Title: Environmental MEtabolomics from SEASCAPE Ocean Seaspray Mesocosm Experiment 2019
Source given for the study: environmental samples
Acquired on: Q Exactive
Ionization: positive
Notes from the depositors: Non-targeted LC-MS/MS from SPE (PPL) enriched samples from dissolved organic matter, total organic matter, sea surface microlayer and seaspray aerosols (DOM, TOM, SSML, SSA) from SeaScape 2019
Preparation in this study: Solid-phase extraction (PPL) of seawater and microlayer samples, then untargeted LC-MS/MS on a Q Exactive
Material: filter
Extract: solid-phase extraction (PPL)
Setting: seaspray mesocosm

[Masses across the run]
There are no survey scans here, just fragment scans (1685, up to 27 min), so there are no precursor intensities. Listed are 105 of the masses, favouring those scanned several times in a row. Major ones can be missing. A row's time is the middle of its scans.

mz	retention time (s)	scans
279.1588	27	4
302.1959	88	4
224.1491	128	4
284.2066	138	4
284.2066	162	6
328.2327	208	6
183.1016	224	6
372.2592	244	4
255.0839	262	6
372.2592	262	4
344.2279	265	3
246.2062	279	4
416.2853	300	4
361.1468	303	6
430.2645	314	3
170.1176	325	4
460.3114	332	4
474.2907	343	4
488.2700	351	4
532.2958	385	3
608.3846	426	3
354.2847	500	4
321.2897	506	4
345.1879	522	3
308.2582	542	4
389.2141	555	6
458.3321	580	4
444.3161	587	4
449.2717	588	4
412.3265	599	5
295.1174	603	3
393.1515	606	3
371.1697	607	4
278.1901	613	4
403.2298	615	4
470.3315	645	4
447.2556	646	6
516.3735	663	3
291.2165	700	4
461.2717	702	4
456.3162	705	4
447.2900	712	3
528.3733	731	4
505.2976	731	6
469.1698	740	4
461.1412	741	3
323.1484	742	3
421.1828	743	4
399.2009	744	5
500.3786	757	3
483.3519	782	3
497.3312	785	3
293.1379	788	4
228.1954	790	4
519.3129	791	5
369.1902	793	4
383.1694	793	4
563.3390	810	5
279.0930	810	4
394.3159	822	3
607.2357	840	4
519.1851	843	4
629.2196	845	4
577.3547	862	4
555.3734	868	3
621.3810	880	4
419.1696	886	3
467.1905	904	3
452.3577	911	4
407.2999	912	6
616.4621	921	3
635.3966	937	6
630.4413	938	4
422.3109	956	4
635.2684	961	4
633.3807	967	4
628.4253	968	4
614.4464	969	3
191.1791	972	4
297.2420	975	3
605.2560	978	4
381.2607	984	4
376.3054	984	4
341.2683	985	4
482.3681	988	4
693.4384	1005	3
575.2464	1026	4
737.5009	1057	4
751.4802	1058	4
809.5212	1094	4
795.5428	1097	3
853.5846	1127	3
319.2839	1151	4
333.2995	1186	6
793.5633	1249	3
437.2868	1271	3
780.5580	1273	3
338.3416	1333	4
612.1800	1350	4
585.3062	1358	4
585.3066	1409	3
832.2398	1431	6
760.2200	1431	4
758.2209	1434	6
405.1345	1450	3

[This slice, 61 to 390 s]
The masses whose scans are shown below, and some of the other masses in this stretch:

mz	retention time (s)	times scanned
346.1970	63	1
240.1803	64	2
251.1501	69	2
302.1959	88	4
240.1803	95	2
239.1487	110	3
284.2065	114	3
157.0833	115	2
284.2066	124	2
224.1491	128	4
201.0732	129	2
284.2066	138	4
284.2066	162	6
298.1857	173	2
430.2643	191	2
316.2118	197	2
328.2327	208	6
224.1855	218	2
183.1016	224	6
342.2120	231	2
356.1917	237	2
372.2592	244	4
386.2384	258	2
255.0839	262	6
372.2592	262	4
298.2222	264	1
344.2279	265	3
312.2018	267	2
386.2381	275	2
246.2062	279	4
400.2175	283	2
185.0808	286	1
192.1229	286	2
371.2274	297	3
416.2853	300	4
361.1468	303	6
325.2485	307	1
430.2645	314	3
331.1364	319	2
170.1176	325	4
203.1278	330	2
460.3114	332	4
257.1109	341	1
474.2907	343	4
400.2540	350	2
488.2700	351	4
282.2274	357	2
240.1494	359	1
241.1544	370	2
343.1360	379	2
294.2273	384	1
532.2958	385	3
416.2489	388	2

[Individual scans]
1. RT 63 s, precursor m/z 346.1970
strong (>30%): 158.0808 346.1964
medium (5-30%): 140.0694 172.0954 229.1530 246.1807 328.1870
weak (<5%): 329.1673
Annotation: C15H28N3O6+; most likely C15H27N3O6 as [M+H]+. No structure assigned. Likely class: Carboxylic acids and derivatives.
Peak assignments: 140.0694 = C7H10NO2+; 158.0808 = C7H12NO3+; 246.1807 = C11H24N3O3+; 346.1964 = C15H28N3O6+ (precursor)
Chance of each structure for C15H27N3O6 [M+H]+: 0.22 O=C(O)CCC(=O)NCCCCNCCCNC(=O)CCC(=O)O (in silico); 0.78 other

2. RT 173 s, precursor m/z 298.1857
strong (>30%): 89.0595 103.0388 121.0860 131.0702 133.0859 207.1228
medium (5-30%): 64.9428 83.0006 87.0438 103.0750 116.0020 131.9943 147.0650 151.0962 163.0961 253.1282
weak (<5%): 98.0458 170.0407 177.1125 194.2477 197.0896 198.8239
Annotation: C12H28NO7+; most likely C12H24O7 as [M+NH4]+. No structure assigned. Likely class: Carboxylic acids and derivatives.
Peak assignments: 87.0438 = C4H7O2+; 89.0595 = C4H9O2+; 103.0388 = C4H7O3+; 103.0750 = C5H11O2+; 121.0860 = C5H13O3+; 131.0702 = C6H11O3+; 133.0859 = C6H13O3+; 147.0650 = C6H11O4+; 151.0962 = C6H15O4+; 163.0961 = C7H15O4+; 177.1125 = C8H17O4+; 207.1228 = C9H19O5+; 253.1282 = C10H21O7+
Chance of each structure for C12H24O7 [M+NH4]+: 0.48 CCOC(=O)COCCOCCOCCOCCO; 0.52 other

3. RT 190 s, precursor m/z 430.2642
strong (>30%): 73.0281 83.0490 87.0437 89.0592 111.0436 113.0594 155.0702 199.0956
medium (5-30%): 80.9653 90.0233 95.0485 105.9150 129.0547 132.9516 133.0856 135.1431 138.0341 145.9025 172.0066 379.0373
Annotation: Ranked ion formulas (unconfirmed): C18H40NO10+, score 0.60. Top candidate: [M+NH4]+ of C18H36O10. Assuming C18H40NO10+: peaks explained: 199.0956 C10H15O4+, 155.0702 C8H11O3+, 133.0856 C6H13O3+, 129.0547 C6H9O3+, 113.0594 C6H9O2+, 111.0436 C6H7O2+, 95.0485 C6H7O+, 89.0592 C4H9O2+, 87.0437 C4H7O2+, 83.0490 C5H7O+, 73.0281 C3H5O2+.

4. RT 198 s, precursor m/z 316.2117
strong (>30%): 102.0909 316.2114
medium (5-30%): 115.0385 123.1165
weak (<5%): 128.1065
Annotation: C16H30NO5+; most likely C16H29NO5 as [M+H]+. No structure assigned.
Peak assignments: 102.0909 = C5H12NO+; 115.0385 = C5H7O3+; 123.1165 = C9H15+; 128.1065 = C7H14NO+; 316.2114 = C16H30NO5+ (precursor)
Chance of each structure for C16H29NO5 [M+H]+: 0.11 COC(=O)CCC(=O)OCCN1C(C)(C)CC(O)CC1(C)C; 0.03 CC1(C)CC(OC(=O)CCCC(=O)O)CC(C)(C)N1CCO (in silico); 0.03 COC(=O)CCC(=O)OC1CC(C)(C)N(CCO)C(C)(C)C1 (in silico); 0.83 other

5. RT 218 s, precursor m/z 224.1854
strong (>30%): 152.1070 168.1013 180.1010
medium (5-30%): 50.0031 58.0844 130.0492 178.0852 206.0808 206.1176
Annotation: Unassigned.

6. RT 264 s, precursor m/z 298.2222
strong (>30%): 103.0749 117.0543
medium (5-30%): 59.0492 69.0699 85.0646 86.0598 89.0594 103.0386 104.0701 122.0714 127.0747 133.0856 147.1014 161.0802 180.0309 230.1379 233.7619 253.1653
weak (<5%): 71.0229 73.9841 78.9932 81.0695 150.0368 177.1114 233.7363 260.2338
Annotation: Small ions: 122.0714 C6H8N3+, 89.0594 C4H9O2+, 86.0598 C4H8NO+, 85.0646 C5H9O+, 69.0699 C5H9+, 59.0492 C3H7O+. Often a marker: 89.0594 (polyethylene glycol unit); isomers are possible.

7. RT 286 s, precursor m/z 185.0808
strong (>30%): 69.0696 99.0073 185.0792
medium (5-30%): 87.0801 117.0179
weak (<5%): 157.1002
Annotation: The ion is C9H13O4+.
Peak assignments: 69.0696 = C5H9+; 87.0801 = C5H11O+; 99.0073 = C4H3O3+; 117.0179 = C4H5O4+; 185.0792 = C9H13O4+ (precursor)

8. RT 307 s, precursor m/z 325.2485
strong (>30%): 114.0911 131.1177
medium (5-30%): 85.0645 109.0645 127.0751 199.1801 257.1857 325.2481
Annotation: C18H33N2O3+; most likely C18H32N2O3 as [M+H]+. No structure assigned.
Peak assignments: 85.0645 = C5H9O+; 109.0645 = C7H9O+; 114.0911 = C6H12NO+; 127.0751 = C7H11O2+; 131.1177 = C6H15N2O+; 199.1801 = C11H23N2O+; 257.1857 = C13H25N2O3+; 325.2481 = C18H33N2O3+ (precursor)

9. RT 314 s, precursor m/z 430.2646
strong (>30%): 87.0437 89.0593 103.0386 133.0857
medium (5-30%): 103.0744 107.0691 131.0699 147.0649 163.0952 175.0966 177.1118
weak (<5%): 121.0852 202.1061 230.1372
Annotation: [M+NH4]+ of C18H36O10; best candidate, uncertain: CCOC(=O)COCCOCCOCCOCCOCCOCCOCCO. Likely class: Carboxylic acids and derivatives.
Peak assignments: 87.0437 = C4H7O2+; 89.0593 = C4H9O2+; 103.0386 = C4H7O3+; 103.0744 = C5H11O2+; 107.0691 = C4H11O3+; 121.0852 = C5H13O3+; 131.0699 = C6H11O3+; 133.0857 = C6H13O3+; 147.0649 = C6H11O4+; 163.0952 = C7H15O4+; 175.0966 = C8H15O4+; 177.1118 = C8H17O4+; 202.1061 = C9H16NO4+; 230.1372 = C11H20NO4+
Chance of each structure for C18H36O10 [M+NH4]+: 0.70 CCOC(=O)COCCOCCOCCOCCOCCOCCOCCO; 0.05 COC(=O)CCOCCOCCOCCOCCOCCOCCOCCO; 0.25 other

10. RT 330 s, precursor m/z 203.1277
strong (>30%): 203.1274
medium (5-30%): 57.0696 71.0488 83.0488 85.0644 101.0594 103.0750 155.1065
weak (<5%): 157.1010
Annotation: The ion is C10H19O4+.
Peak assignments: 57.0696 = C4H9+; 71.0488 = C4H7O+; 83.0488 = C5H7O+; 85.0644 = C5H9O+; 101.0594 = C5H9O2+; 103.0750 = C5H11O2+; 155.1065 = C9H15O2+; 203.1274 = C10H19O4+ (precursor)

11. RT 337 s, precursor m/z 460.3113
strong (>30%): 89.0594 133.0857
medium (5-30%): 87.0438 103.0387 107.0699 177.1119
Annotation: [M+NH4]+ of C20H42O10; best candidate, uncertain: PEG-10EO, CCOCCOCCOCCOCCOCCOCCOCCOCCOCCO. Likely class: Organooxygen compounds.
Peak assignments: 87.0438 = C4H7O2+; 89.0594 = C4H9O2+; 103.0387 = C4H7O3+; 107.0699 = C4H11O3+; 133.0857 = C6H13O3+; 177.1119 = C8H17O4+
Chance of each structure for C20H42O10 [M+NH4]+: 0.53 PEG-10EO, CCOCCOCCOCCOCCOCCOCCOCCOCCOCCO; 0.47 other

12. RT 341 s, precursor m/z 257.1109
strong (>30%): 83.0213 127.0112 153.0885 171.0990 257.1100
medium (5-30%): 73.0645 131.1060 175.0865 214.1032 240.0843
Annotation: C9H18N2NaO5+; most likely C9H18N2O5 as [M+Na]+. No structure assigned. Likely class: Carboxylic acids and derivatives.
Peak assignments: 73.0645 = C4H9O+; 127.0112 = C2H4N2NaO3+; 131.1060 = C7H15O2+; 153.0885 = C7H14NaO2+; 171.0990 = C7H16NaO3+; 240.0843 = C9H15NNaO5+; 257.1100 = C9H18N2NaO5+ (precursor)

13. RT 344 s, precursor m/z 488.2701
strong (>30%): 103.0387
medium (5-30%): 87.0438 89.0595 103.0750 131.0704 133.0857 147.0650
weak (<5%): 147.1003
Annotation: C20H42NO12+; most likely C20H38O12 as [M+NH4]+. No structure assigned. Likely class: Carboxylic acids and derivatives.
Peak assignments: 87.0438 = C4H7O2+; 89.0595 = C4H9O2+; 103.0387 = C4H7O3+; 103.0750 = C5H11O2+; 131.0704 = C6H11O3+; 133.0857 = C6H13O3+; 147.0650 = C6H11O4+; 147.1003 = C7H15O3+
Chance of each structure for C20H38O12 [M+NH4]+: 0.15 CCOC(=O)COCCOCCOCCOCCOCCOCCOCCOCC(=O)O (in silico); 0.13 COC(=O)CCOCCOCCOCCOCCOCCOCCOCCOCC(=O)O; 0.04 COC(=O)COCCOCCOCCOCCOCCOCCOCCOCC(=O)OC; 0.03 CC(=O)OCCOCCOCCOCCOCCOCCOCCOCCOCC(=O)O; 0.65 other

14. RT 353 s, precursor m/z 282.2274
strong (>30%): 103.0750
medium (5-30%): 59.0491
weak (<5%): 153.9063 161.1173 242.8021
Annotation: Small ions: 59.0491 C3H7O+.

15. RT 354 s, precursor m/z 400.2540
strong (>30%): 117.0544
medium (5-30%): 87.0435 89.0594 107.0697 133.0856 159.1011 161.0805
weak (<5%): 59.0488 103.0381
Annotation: C17H38NO9+; most likely C17H34O9 as [M+NH4]+. No structure assigned.
Peak assignments: 59.0488 = C3H7O+; 87.0435 = C4H7O2+; 89.0594 = C4H9O2+; 103.0381 = C4H7O3+; 107.0697 = C4H11O3+; 117.0544 = C5H9O3+; 133.0856 = C6H13O3+; 159.1011 = C8H15O3+; 161.0805 = C7H13O4+
Chance of each structure for C17H34O9 [M+NH4]+: 0.50 CCOCCOCCOCCOCCOCCOCCOCC(=O)OC; 0.14 CCOC(=O)CCOCCOCCOCCOCCOCCOCCO; 0.36 other

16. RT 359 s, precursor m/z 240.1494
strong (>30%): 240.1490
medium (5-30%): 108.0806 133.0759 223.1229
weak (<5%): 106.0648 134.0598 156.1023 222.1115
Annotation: Best structure, with high confidence: Ditolylguanidine, Cc1ccccc1N=C(N)Nc1ccccc1C (C15H17N3, [M+H]+). Likely class: Benzene and substituted derivatives.
Peak assignments: 106.0648 = C7H8N+ (piece *Nc1ccccc1C); 108.0806 = C7H10N+ (piece *Nc1ccccc1C); 133.0759 = C8H9N2+ (piece *C(N)=Nc1ccccc1C); 223.1229 = C15H15N2+; 240.1490 = C15H18N3+ (precursor)
Chance of each structure for C15H17N3 [M+H]+: 0.95 Ditolylguanidine, Cc1ccccc1N=C(N)Nc1ccccc1C; 0.05 other

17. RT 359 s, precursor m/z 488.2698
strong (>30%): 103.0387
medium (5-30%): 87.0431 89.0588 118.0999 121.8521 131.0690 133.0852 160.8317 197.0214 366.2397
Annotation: C20H42NO12+; most likely C20H38O12 as [M+NH4]+. No structure assigned. Likely class: Carboxylic acids and derivatives. This scan alone may not settle the call.
Peak assignments: 87.0431 = C4H7O2+; 89.0588 = C4H9O2+; 103.0387 = C4H7O3+; 131.0690 = C6H11O3+; 133.0852 = C6H13O3+
Chance of each structure for C20H38O12 [M+NH4]+: 0.12 CCOC(=O)COCCOCCOCCOCCOCCOCCOCCOCC(=O)O (in silico); 0.10 COC(=O)CCOCCOCCOCCOCCOCCOCCOCCOCC(=O)O; 0.03 COC(=O)COCCOCCOCCOCCOCCOCCOCCOCC(=O)OC; 0.03 CC(=O)OCCOCCOCCOCCOCCOCCOCCOCCOCC(=O)O; 0.72 other

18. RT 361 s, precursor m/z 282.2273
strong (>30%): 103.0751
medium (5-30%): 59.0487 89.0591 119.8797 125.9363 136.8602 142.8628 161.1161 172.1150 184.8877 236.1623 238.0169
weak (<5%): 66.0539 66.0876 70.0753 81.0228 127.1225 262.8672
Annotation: Small ions: 59.0487 C3H7O+.

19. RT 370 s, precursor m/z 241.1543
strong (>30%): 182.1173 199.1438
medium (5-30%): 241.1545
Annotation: C12H21N2O3+; most likely C12H20N2O3 as [M+H]+. No structure assigned.
Peak assignments: 182.1173 = C10H16NO2+; 199.1438 = C10H19N2O2+; 241.1545 = C12H21N2O3+ (precursor)

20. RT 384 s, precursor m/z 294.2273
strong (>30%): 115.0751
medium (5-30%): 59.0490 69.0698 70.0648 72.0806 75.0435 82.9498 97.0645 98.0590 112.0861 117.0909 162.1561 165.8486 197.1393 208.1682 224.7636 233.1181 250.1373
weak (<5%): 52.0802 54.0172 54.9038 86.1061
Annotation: Best ion formula, uncertain: C14H32NO5+.
Peak assignments: 59.0490 = C3H7O+; 69.0698 = C5H9+; 70.0648 = C4H8N+; 72.0806 = C4H10N+; 75.0435 = C3H7O2+; 97.0645 = C6H9O+; 98.0590 = C5H8NO+; 115.0751 = C6H11O2+; 117.0909 = C6H13O2+; 208.1682 = C13H22NO+

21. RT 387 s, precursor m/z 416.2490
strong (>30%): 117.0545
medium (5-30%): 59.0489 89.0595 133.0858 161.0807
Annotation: Likely COC(=O)COCCOCCOCCOCCOCCOCCOCCO (C17H34O10, [M+NH4]+). Likely class: Carboxylic acids and derivatives.
Peak assignments: 59.0489 = C3H7O+; 89.0595 = C4H9O2+ (piece *CCOCCO); 117.0545 = C5H9O3+; 133.0858 = C6H13O3+ (piece *CCOCCOCCO); 161.0807 = C7H13O4+
Chance of each structure for C17H34O10 [M+NH4]+: 0.70 COC(=O)COCCOCCOCCOCCOCCOCCOCCO; 0.04 O=C(O)CCOCCOCCOCCOCCOCCOCCOCCO; 0.26 other

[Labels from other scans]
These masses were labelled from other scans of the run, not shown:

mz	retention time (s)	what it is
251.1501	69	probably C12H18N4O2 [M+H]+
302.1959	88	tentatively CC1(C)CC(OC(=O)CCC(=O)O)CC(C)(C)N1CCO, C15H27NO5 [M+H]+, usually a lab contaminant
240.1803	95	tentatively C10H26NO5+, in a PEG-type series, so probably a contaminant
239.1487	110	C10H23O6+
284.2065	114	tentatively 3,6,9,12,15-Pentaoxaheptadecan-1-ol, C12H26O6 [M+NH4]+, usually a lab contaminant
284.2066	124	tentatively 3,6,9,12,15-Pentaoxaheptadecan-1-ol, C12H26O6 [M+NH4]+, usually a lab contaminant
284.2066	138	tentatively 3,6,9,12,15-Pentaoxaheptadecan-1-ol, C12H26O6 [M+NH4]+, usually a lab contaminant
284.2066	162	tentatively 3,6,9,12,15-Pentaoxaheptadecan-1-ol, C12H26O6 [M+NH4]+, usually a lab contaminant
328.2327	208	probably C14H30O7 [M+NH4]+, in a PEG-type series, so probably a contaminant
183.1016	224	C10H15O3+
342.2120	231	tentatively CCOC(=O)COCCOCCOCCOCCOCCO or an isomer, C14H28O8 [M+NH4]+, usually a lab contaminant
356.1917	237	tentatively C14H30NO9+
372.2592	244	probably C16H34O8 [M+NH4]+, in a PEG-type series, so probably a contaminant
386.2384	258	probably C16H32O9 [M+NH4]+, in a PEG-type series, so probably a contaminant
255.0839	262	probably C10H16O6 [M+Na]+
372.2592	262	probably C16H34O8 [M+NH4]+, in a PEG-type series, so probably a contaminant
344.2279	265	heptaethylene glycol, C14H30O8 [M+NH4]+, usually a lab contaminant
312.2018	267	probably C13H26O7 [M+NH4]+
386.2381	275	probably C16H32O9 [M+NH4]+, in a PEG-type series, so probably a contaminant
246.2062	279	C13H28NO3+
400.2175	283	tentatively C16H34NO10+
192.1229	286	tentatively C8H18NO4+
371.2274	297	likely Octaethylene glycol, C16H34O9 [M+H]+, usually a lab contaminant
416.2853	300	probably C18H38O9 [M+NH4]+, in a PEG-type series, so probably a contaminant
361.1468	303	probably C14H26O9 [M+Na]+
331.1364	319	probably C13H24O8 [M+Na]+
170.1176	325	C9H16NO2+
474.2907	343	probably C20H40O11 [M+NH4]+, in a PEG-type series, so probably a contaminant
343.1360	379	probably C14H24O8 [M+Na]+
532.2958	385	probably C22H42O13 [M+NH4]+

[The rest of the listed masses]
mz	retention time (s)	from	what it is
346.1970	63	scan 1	probably C15H27N3O6 [M+H]+
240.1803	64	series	likely a PEG-type polymer or detergent, one of a series 44.026 Da apart in neutral mass
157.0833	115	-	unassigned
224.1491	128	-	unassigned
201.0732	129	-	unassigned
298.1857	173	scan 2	probably C12H24O7 [M+NH4]+
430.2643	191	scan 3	unassigned
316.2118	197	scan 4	probably C16H29NO5 [M+H]+
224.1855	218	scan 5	unassigned
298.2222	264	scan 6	unassigned
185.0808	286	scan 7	C9H13O4+
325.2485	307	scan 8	probably C18H32N2O3 [M+H]+
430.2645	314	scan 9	tentatively CCOC(=O)COCCOCCOCCOCCOCCOCCOCCO, C18H36O10 [M+NH4]+, usually a lab contaminant
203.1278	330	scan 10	C10H19O4+
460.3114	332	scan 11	tentatively PEG-10EO, C20H42O10 [M+NH4]+, usually a lab contaminant
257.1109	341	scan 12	probably C9H18N2O5 [M+Na]+
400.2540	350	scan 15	probably C17H34O9 [M+NH4]+
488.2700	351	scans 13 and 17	probably C20H38O12 [M+NH4]+
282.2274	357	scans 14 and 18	unassigned
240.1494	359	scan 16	Ditolylguanidine, C15H17N3 [M+H]+, usually a lab contaminant
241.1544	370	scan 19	probably C12H20N2O3 [M+H]+
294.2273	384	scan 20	tentatively C14H32NO5+
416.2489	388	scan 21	likely COC(=O)COCCOCCOCCOCCOCCOCCOCCO, C17H34O10 [M+NH4]+, usually a lab contaminant